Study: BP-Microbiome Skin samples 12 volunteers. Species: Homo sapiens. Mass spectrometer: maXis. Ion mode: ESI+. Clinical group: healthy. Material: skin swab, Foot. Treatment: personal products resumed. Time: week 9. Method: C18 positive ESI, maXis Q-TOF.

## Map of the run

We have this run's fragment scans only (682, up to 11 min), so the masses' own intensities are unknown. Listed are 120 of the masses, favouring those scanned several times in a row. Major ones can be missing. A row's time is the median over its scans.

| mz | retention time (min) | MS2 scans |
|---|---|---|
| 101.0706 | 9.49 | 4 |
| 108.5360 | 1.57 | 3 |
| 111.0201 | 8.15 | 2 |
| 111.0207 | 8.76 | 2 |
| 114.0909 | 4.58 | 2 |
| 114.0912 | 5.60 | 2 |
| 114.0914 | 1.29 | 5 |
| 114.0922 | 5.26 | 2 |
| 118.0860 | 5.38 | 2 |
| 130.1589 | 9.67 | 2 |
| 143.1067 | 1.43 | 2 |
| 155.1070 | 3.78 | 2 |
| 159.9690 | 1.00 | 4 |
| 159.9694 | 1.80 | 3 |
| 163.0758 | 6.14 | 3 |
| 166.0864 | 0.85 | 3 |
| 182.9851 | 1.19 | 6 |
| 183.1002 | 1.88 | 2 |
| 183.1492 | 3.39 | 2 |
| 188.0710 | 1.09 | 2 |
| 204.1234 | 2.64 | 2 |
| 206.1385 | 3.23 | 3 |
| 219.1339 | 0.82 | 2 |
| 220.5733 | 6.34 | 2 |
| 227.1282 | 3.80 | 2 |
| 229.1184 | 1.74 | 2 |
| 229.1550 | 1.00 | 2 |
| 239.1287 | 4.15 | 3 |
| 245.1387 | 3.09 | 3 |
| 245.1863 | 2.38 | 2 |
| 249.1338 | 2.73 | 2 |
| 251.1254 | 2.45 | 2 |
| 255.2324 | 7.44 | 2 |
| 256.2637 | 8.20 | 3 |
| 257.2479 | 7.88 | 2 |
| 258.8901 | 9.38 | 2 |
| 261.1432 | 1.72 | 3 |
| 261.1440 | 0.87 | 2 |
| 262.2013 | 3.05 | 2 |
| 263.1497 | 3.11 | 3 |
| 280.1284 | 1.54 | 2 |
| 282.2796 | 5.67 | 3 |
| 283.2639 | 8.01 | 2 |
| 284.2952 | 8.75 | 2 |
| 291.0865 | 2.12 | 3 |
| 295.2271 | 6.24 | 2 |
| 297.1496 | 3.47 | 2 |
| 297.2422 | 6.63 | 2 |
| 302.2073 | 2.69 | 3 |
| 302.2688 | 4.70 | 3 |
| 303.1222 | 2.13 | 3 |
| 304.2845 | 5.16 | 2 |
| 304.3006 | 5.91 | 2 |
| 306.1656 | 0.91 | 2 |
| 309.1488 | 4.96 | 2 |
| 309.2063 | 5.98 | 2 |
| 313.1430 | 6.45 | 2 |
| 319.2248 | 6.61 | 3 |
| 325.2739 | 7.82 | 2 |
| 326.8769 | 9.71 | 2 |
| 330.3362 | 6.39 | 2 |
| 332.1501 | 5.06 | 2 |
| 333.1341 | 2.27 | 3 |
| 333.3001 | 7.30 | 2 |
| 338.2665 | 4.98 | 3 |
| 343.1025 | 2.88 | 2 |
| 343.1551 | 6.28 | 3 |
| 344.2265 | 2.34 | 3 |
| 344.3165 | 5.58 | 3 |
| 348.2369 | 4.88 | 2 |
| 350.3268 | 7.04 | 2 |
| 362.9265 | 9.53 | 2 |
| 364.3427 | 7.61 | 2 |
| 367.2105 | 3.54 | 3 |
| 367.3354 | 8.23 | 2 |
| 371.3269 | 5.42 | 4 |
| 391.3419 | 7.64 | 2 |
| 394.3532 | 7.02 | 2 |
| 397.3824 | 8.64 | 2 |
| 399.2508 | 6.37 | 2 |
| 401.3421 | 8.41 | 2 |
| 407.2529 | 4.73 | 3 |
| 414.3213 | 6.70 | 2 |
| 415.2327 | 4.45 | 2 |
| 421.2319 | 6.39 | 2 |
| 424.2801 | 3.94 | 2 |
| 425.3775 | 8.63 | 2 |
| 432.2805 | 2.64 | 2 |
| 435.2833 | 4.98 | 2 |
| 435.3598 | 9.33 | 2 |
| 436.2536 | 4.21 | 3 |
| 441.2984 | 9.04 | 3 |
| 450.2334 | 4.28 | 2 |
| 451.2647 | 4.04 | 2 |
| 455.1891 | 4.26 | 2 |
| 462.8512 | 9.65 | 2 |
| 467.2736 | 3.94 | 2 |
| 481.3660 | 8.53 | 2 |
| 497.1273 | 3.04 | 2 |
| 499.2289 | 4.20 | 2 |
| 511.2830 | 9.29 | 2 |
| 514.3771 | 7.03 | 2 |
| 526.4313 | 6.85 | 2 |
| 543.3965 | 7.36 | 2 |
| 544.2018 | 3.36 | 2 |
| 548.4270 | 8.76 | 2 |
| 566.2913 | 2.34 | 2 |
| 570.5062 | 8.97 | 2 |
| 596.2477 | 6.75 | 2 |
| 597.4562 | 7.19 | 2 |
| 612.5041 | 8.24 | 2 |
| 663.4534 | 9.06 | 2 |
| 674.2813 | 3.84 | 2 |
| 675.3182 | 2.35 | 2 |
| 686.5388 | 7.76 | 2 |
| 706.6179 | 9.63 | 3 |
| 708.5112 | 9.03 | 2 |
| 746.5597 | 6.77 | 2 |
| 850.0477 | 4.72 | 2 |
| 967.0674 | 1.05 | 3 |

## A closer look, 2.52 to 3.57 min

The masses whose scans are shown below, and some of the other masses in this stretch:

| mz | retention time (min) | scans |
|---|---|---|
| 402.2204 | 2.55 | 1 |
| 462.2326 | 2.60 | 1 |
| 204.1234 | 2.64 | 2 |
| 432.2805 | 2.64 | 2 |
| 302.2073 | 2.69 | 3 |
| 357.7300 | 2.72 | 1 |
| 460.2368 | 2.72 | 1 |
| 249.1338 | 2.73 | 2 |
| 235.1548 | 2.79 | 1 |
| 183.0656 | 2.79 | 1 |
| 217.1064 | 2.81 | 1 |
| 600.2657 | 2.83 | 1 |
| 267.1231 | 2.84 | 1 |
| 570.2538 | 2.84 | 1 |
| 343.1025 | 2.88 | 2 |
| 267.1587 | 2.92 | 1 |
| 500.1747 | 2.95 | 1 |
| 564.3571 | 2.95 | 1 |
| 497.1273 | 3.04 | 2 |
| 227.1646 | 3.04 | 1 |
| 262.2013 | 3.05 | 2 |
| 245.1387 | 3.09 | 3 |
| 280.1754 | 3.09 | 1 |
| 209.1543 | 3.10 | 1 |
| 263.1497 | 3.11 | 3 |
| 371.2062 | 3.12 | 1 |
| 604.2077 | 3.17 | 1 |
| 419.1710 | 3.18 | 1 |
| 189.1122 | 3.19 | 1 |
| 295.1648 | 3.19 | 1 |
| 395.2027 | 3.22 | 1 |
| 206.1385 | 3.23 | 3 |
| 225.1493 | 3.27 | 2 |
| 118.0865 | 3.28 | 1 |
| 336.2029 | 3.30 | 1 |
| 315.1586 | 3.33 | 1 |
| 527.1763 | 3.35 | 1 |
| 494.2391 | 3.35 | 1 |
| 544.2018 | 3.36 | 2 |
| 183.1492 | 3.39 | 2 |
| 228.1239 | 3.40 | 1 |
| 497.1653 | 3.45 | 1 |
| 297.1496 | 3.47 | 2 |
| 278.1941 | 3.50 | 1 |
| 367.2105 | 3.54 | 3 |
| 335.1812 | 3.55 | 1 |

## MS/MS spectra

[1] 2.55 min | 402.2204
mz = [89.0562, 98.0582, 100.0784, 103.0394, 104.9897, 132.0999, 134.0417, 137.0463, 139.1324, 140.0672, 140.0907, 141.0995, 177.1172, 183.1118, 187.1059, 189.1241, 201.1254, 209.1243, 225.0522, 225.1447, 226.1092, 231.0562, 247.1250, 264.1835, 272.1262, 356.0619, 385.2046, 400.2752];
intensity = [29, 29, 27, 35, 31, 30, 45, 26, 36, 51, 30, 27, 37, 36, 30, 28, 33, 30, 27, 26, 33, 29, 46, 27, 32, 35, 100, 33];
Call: Unknown.

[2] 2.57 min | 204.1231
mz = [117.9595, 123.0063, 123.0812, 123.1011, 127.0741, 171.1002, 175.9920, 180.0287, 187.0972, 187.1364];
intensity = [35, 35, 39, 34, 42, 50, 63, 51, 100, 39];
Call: The ion is C9H18NO4+.

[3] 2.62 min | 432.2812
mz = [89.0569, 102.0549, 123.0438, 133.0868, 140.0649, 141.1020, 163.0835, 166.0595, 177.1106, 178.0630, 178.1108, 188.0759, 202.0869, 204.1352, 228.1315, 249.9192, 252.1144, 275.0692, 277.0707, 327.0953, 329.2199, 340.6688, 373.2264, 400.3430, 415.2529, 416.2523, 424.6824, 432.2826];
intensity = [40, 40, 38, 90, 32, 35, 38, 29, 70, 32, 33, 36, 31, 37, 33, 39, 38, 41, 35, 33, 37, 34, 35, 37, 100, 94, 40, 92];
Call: The ion is C18H42NO10+. This scan alone may not settle the call.

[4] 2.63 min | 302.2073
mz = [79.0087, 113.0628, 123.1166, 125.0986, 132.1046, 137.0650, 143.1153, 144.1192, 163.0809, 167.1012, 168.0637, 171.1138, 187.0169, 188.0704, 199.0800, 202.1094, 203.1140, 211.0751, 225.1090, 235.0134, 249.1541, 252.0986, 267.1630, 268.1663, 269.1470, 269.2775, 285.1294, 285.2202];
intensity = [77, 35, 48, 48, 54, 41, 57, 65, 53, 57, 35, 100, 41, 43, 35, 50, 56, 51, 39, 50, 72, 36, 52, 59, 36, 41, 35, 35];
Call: Ion formula probably C14H28N3O4+. The call may need more than this one scan. Some main peaks are unassigned, so the spectrum may be mixed.

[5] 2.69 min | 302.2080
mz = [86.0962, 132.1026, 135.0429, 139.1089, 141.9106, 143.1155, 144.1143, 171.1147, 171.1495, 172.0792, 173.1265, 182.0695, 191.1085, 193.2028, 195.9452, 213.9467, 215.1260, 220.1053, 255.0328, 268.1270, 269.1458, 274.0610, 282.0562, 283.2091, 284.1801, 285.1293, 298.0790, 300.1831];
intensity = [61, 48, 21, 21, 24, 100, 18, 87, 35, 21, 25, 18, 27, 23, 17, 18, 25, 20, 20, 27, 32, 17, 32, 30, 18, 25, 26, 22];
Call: By mass alone: 86.0962 C5H12N+.

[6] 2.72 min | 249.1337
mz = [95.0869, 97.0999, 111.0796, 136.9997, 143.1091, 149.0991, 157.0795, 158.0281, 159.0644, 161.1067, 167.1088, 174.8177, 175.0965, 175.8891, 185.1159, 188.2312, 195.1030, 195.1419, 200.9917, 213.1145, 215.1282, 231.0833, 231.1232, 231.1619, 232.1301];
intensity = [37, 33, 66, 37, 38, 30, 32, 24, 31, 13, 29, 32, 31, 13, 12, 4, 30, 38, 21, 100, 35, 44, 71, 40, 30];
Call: Ion formula probably C11H21O6+.

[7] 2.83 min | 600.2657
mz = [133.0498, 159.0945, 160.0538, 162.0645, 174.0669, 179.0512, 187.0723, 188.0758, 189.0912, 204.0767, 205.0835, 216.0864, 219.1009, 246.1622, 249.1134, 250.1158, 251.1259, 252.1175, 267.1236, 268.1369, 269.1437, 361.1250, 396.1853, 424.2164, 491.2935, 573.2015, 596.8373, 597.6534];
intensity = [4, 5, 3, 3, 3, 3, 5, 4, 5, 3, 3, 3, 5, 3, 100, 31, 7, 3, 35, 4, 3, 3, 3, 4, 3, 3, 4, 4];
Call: [M+NH4]+ of C28H38O13; a weak lead is Lyoniresinol 9'-glucoside, COc1cc(C2c3c(cc(OC)c(O)c3OC)CC(CO)C2COC2OC(CO)C(O)C(O)C2O)cc(OC)c1O or something close to it. (p = 0.54).
Peak assignments:
424.2164 C18H34NO10+ (loss of C10H8O3)
268.1369 C10H22NO7+
267.1236 C14H19O5+
251.1259 C14H19O4+
249.1134 C14H17O4+
219.1009 C13H15O3+
189.0912 C12H13O2+

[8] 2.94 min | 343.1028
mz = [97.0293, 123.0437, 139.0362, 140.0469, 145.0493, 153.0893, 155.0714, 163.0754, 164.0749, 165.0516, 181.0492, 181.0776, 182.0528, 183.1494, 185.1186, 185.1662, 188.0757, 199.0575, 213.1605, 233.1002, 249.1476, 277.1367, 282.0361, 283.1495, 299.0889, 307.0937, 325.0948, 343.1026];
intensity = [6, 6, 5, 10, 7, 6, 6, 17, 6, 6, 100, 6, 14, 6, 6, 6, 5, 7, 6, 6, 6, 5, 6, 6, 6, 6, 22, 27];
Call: Ion formula probably C15H19O9+. (p = 0.59).
Peak assignments:
343.1026 precursor
181.0492 C9H9O4+ (loss of C6H10O5)
163.0754 C10H11O2+ (loss of C5H8O7)
155.0714 C8H11O3+ (loss of C7H8O6)
145.0493 C6H9O4+ (loss of C9H10O5)
123.0437 C7H7O2+
97.0293 C5H5O2+

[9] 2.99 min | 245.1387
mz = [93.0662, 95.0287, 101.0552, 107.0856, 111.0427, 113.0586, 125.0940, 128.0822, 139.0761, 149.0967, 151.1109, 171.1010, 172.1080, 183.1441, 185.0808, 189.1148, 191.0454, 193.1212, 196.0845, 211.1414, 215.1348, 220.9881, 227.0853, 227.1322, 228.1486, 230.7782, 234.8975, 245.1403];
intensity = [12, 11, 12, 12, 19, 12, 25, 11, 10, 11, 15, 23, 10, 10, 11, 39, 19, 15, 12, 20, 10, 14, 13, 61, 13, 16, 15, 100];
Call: The ion is C12H21O5+. This scan alone may not settle the call. Some main peaks are unassigned, so the spectrum may be mixed.

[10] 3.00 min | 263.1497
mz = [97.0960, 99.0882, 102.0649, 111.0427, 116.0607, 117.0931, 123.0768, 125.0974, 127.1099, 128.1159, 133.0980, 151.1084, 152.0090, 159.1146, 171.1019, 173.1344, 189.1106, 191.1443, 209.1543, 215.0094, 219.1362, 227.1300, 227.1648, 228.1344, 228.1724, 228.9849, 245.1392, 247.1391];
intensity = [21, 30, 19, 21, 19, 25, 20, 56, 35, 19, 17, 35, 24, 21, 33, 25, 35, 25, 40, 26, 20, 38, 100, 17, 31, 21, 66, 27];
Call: The ion is C12H23O6+. This scan alone may not settle the call. Some main peaks are unassigned, so the spectrum may be mixed.

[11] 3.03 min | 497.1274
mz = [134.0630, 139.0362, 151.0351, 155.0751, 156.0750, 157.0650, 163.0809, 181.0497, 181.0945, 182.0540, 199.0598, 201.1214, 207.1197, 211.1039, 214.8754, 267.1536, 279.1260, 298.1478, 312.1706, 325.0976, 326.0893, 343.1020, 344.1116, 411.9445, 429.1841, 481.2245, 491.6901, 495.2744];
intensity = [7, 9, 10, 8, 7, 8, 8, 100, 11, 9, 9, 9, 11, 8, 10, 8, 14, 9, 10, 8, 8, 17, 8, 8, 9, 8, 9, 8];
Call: Ion formula probably C22H25O13+. This scan alone may not settle the call. (p = 0.83).
Peak assignments:
343.1020 C15H19O9+ (loss of C7H6O4)
199.0598 C9H11O5+
181.0497 C9H9O4+
157.0650 C11H9O+
Candidates for C22H24O13 [M+H]+, with the chance of each:
COc1cc(C(=O)OCC2OC(Oc3ccc(O)c(C(=O)O)c3)C(O)C(O)C2O)cc(OC)c1O 0.09
COc1cc(C(=O)OCC2OC(Oc3cc(C(=O)O)ccc3O)C(O)C(O)C2O)cc(OC)c1O 0.05
something else 0.86

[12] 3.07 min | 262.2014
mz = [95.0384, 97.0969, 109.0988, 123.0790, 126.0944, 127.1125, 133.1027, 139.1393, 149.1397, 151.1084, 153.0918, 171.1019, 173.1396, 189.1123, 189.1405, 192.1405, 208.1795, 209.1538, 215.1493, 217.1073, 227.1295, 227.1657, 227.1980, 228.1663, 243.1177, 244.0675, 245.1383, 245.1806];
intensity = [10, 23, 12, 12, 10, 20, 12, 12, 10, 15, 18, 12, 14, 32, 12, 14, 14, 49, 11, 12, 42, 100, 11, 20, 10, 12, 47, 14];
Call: Ion formula probably C13H28NO4+. Some main peaks are unassigned, so the spectrum may be mixed.

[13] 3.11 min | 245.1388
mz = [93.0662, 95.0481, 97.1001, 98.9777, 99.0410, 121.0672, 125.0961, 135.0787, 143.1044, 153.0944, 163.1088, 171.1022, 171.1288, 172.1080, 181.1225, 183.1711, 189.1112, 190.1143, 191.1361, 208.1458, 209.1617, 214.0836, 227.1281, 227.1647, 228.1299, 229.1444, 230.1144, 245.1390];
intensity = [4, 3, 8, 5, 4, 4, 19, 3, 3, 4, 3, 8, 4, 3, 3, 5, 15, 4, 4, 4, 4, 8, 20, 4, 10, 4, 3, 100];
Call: The ion is C12H21O5+.

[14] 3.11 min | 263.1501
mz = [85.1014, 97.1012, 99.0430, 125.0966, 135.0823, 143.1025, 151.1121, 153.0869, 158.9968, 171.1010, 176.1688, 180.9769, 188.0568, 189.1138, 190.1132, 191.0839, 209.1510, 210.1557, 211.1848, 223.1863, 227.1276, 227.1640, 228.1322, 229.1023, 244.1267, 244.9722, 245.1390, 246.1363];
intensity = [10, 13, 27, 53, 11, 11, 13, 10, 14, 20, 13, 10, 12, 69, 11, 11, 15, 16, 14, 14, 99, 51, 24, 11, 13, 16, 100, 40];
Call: Tentatively the lipid MG 9:1;O2 (C12H22O6, [M+H]+).

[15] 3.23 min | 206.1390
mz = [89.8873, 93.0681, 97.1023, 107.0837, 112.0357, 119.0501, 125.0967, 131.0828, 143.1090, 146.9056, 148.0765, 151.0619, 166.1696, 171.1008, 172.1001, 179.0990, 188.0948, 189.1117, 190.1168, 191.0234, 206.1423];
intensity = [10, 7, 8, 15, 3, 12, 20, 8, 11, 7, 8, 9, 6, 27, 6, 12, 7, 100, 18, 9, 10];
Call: Likely Azelaic acid, O=C(O)CCCCCCCC(=O)O (C9H16O4, [M+NH4]+). (p = 0.84). Class: Fatty Acyls. This scan alone may not settle the call.
Peak assignments:
189.1117 C9H17O4+ (loss of NH3)
171.1008 C9H15O3+ (loss of H2O + NH3)
125.0967 C8H13O+
97.1023 C7H13+ (loss of C2H7NO4)
Candidates for C9H16O4 [M+NH4]+, with the chance of each:
Azelaic acid, O=C(O)CCCCCCCC(=O)O 0.84
something else 0.16

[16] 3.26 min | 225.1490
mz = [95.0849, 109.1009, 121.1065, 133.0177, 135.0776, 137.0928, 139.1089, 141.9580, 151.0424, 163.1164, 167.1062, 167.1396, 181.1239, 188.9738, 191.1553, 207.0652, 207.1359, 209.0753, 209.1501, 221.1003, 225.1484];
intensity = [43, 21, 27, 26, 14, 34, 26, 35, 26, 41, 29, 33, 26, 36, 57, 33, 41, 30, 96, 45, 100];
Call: Ion formula probably C13H21O3+. This scan alone may not settle the call. Some main peaks are unassigned, so the spectrum may be mixed.

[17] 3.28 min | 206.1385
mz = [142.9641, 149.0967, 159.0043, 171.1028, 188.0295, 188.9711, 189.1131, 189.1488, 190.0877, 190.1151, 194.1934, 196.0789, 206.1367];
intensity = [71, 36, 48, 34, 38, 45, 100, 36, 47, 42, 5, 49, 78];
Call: The ion is C9H20NO4+. This scan alone may not settle the call. Some main peaks are unassigned, so the spectrum may be mixed.

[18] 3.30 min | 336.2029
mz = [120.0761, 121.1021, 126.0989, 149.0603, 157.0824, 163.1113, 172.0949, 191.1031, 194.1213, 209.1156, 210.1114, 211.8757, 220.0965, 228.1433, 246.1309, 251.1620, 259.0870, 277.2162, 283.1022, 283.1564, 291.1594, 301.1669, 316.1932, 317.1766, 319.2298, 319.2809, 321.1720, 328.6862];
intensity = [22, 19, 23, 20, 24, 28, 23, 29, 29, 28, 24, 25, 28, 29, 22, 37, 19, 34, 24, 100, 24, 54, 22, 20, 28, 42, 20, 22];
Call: Mass differences fit H2O + NH3 to 301.1669. By mass alone: 121.1021 C9H13+.

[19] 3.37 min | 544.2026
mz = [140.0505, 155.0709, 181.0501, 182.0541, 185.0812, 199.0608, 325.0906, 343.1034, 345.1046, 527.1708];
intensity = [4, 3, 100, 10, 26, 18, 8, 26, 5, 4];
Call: [M+NH4]+ of C24H30O13; a weak lead is COc1cc(C(=O)OCC2OC(Oc3cc(OC)c(OC)c(OC)c3)C(O)C(O)C2O)cc(OC)c1O or something close to it. (p = 0.53).
Peak assignments:
527.1708 C24H31O13+ (loss of NH3)
343.1034 C15H19O9+
325.0906 C15H17O8+
199.0608 C9H11O5+
185.0812 C9H13O4+
181.0501 C9H9O4+
Candidates for C24H30O13 [M+NH4]+, with the chance of each:
COc1cc(C(=O)OCC2OC(Oc3cc(OC)c(OC)c(OC)c3)C(O)C(O)C2O)cc(OC)c1O 0.38
something else 0.62

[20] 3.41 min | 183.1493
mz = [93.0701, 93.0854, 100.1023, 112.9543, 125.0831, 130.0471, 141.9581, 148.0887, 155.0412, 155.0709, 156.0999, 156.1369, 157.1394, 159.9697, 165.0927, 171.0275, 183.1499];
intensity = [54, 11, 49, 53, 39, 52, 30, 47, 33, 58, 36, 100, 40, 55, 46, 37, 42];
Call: The ion is C10H19N2O+. This scan alone may not settle the call. Some main peaks are unassigned, so the spectrum may be mixed.

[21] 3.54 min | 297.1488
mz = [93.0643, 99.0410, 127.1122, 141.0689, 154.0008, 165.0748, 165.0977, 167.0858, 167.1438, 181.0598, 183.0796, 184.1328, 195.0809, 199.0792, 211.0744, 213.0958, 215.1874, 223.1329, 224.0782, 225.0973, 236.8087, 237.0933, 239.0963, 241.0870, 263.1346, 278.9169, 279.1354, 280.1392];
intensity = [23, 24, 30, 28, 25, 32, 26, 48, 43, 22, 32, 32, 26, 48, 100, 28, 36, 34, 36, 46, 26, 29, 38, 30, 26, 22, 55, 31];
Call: Likely formula C19H20O3 ([M+H]+, ion C19H21O3+).

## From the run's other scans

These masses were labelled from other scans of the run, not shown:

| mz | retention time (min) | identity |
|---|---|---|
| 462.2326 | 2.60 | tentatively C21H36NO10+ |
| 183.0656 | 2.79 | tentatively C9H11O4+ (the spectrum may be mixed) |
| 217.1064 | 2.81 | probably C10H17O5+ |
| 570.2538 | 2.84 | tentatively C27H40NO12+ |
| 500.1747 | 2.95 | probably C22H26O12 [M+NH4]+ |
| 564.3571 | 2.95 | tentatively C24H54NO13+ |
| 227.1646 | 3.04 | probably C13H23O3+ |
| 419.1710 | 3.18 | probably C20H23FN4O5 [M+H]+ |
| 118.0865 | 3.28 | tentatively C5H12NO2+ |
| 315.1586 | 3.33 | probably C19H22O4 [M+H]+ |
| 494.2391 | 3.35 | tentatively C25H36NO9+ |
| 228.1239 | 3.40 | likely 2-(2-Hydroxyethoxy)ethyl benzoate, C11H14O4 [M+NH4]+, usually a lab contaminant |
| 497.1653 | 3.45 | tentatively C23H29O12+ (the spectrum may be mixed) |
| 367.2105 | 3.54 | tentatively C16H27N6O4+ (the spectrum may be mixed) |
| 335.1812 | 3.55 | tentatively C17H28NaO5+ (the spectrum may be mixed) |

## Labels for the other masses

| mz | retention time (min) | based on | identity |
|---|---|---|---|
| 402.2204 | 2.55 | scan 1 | unassigned |
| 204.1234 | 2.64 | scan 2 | probably C9H18NO4+ |
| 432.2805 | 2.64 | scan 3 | probably C18H42NO10+ |
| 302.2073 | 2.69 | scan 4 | tentatively C14H28N3O4+ (the spectrum may be mixed) |
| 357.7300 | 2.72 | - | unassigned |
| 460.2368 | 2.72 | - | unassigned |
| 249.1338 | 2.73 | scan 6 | tentatively C11H21O6+ |
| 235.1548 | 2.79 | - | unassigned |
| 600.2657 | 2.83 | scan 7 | tentatively Lyoniresinol 9'-glucoside or an isomer, C28H38O13 [M+NH4]+ |
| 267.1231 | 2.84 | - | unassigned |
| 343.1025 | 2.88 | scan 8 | tentatively C15H19O9+ |
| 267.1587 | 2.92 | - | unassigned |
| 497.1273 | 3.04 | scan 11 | tentatively C22H25O13+ |
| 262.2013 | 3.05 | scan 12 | tentatively C13H28NO4+ (the spectrum may be mixed) |
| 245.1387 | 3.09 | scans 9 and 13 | probably C12H21O5+ (the spectrum may be mixed) |
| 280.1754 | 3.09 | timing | probably [M+NH4]+ of the molecule that gives 263.1497 (tentatively MG 9:1;O2) |
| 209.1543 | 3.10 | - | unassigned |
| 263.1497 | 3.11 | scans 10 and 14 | tentatively MG 9:1;O2, C12H22O6 [M+H]+ |
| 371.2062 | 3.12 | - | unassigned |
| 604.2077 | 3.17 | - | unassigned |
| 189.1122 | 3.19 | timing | probably [M+H]+ of the molecule that gives 206.1385 (likely Azelaic acid) |
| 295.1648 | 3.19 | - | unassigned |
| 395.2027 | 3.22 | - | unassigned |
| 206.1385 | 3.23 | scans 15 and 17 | likely Azelaic acid, C9H16O4 [M+NH4]+ |
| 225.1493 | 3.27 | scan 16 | tentatively C13H21O3+ (the spectrum may be mixed) |
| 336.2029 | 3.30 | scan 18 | unassigned |
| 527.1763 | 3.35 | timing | probably [M+H]+ of the molecule that gives 544.2018 (C24H30O13) |
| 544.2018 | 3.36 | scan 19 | tentatively COc1cc(C(=O)OCC2OC(Oc3cc(OC)c(OC)c(OC)c3)C(O)C(O)C2O)cc(OC)c1O or an isomer, C24H30O13 [M+NH4]+ |
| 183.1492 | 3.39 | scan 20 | probably C10H19N2O+ (the spectrum may be mixed) |
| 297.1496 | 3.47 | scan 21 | probably C19H20O3 [M+H]+ |
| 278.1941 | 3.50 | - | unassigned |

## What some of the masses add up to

- At 3.11 min, 2 masses probably come from one molecule, tentatively MG 9:1;O2 (C12H22O6): 263.1497 [M+H]+ and 280.1754 [M+NH4]+.
- At 3.23 min, 2 masses probably come from one molecule, likely Azelaic acid (C9H16O4): 206.1385 [M+NH4]+ and 189.1122 [M+H]+.
- At 3.36 min, 2 masses probably come from one molecule, tentatively COc1cc(C(=O)OCC2OC(Oc3cc(OC)c(OC)c(OC)c3)C(O)C(O)C2O)cc(OC)c1O or an isomer (C24H30O13): 544.2018 [M+NH4]+ and 527.1763 [M+H]+.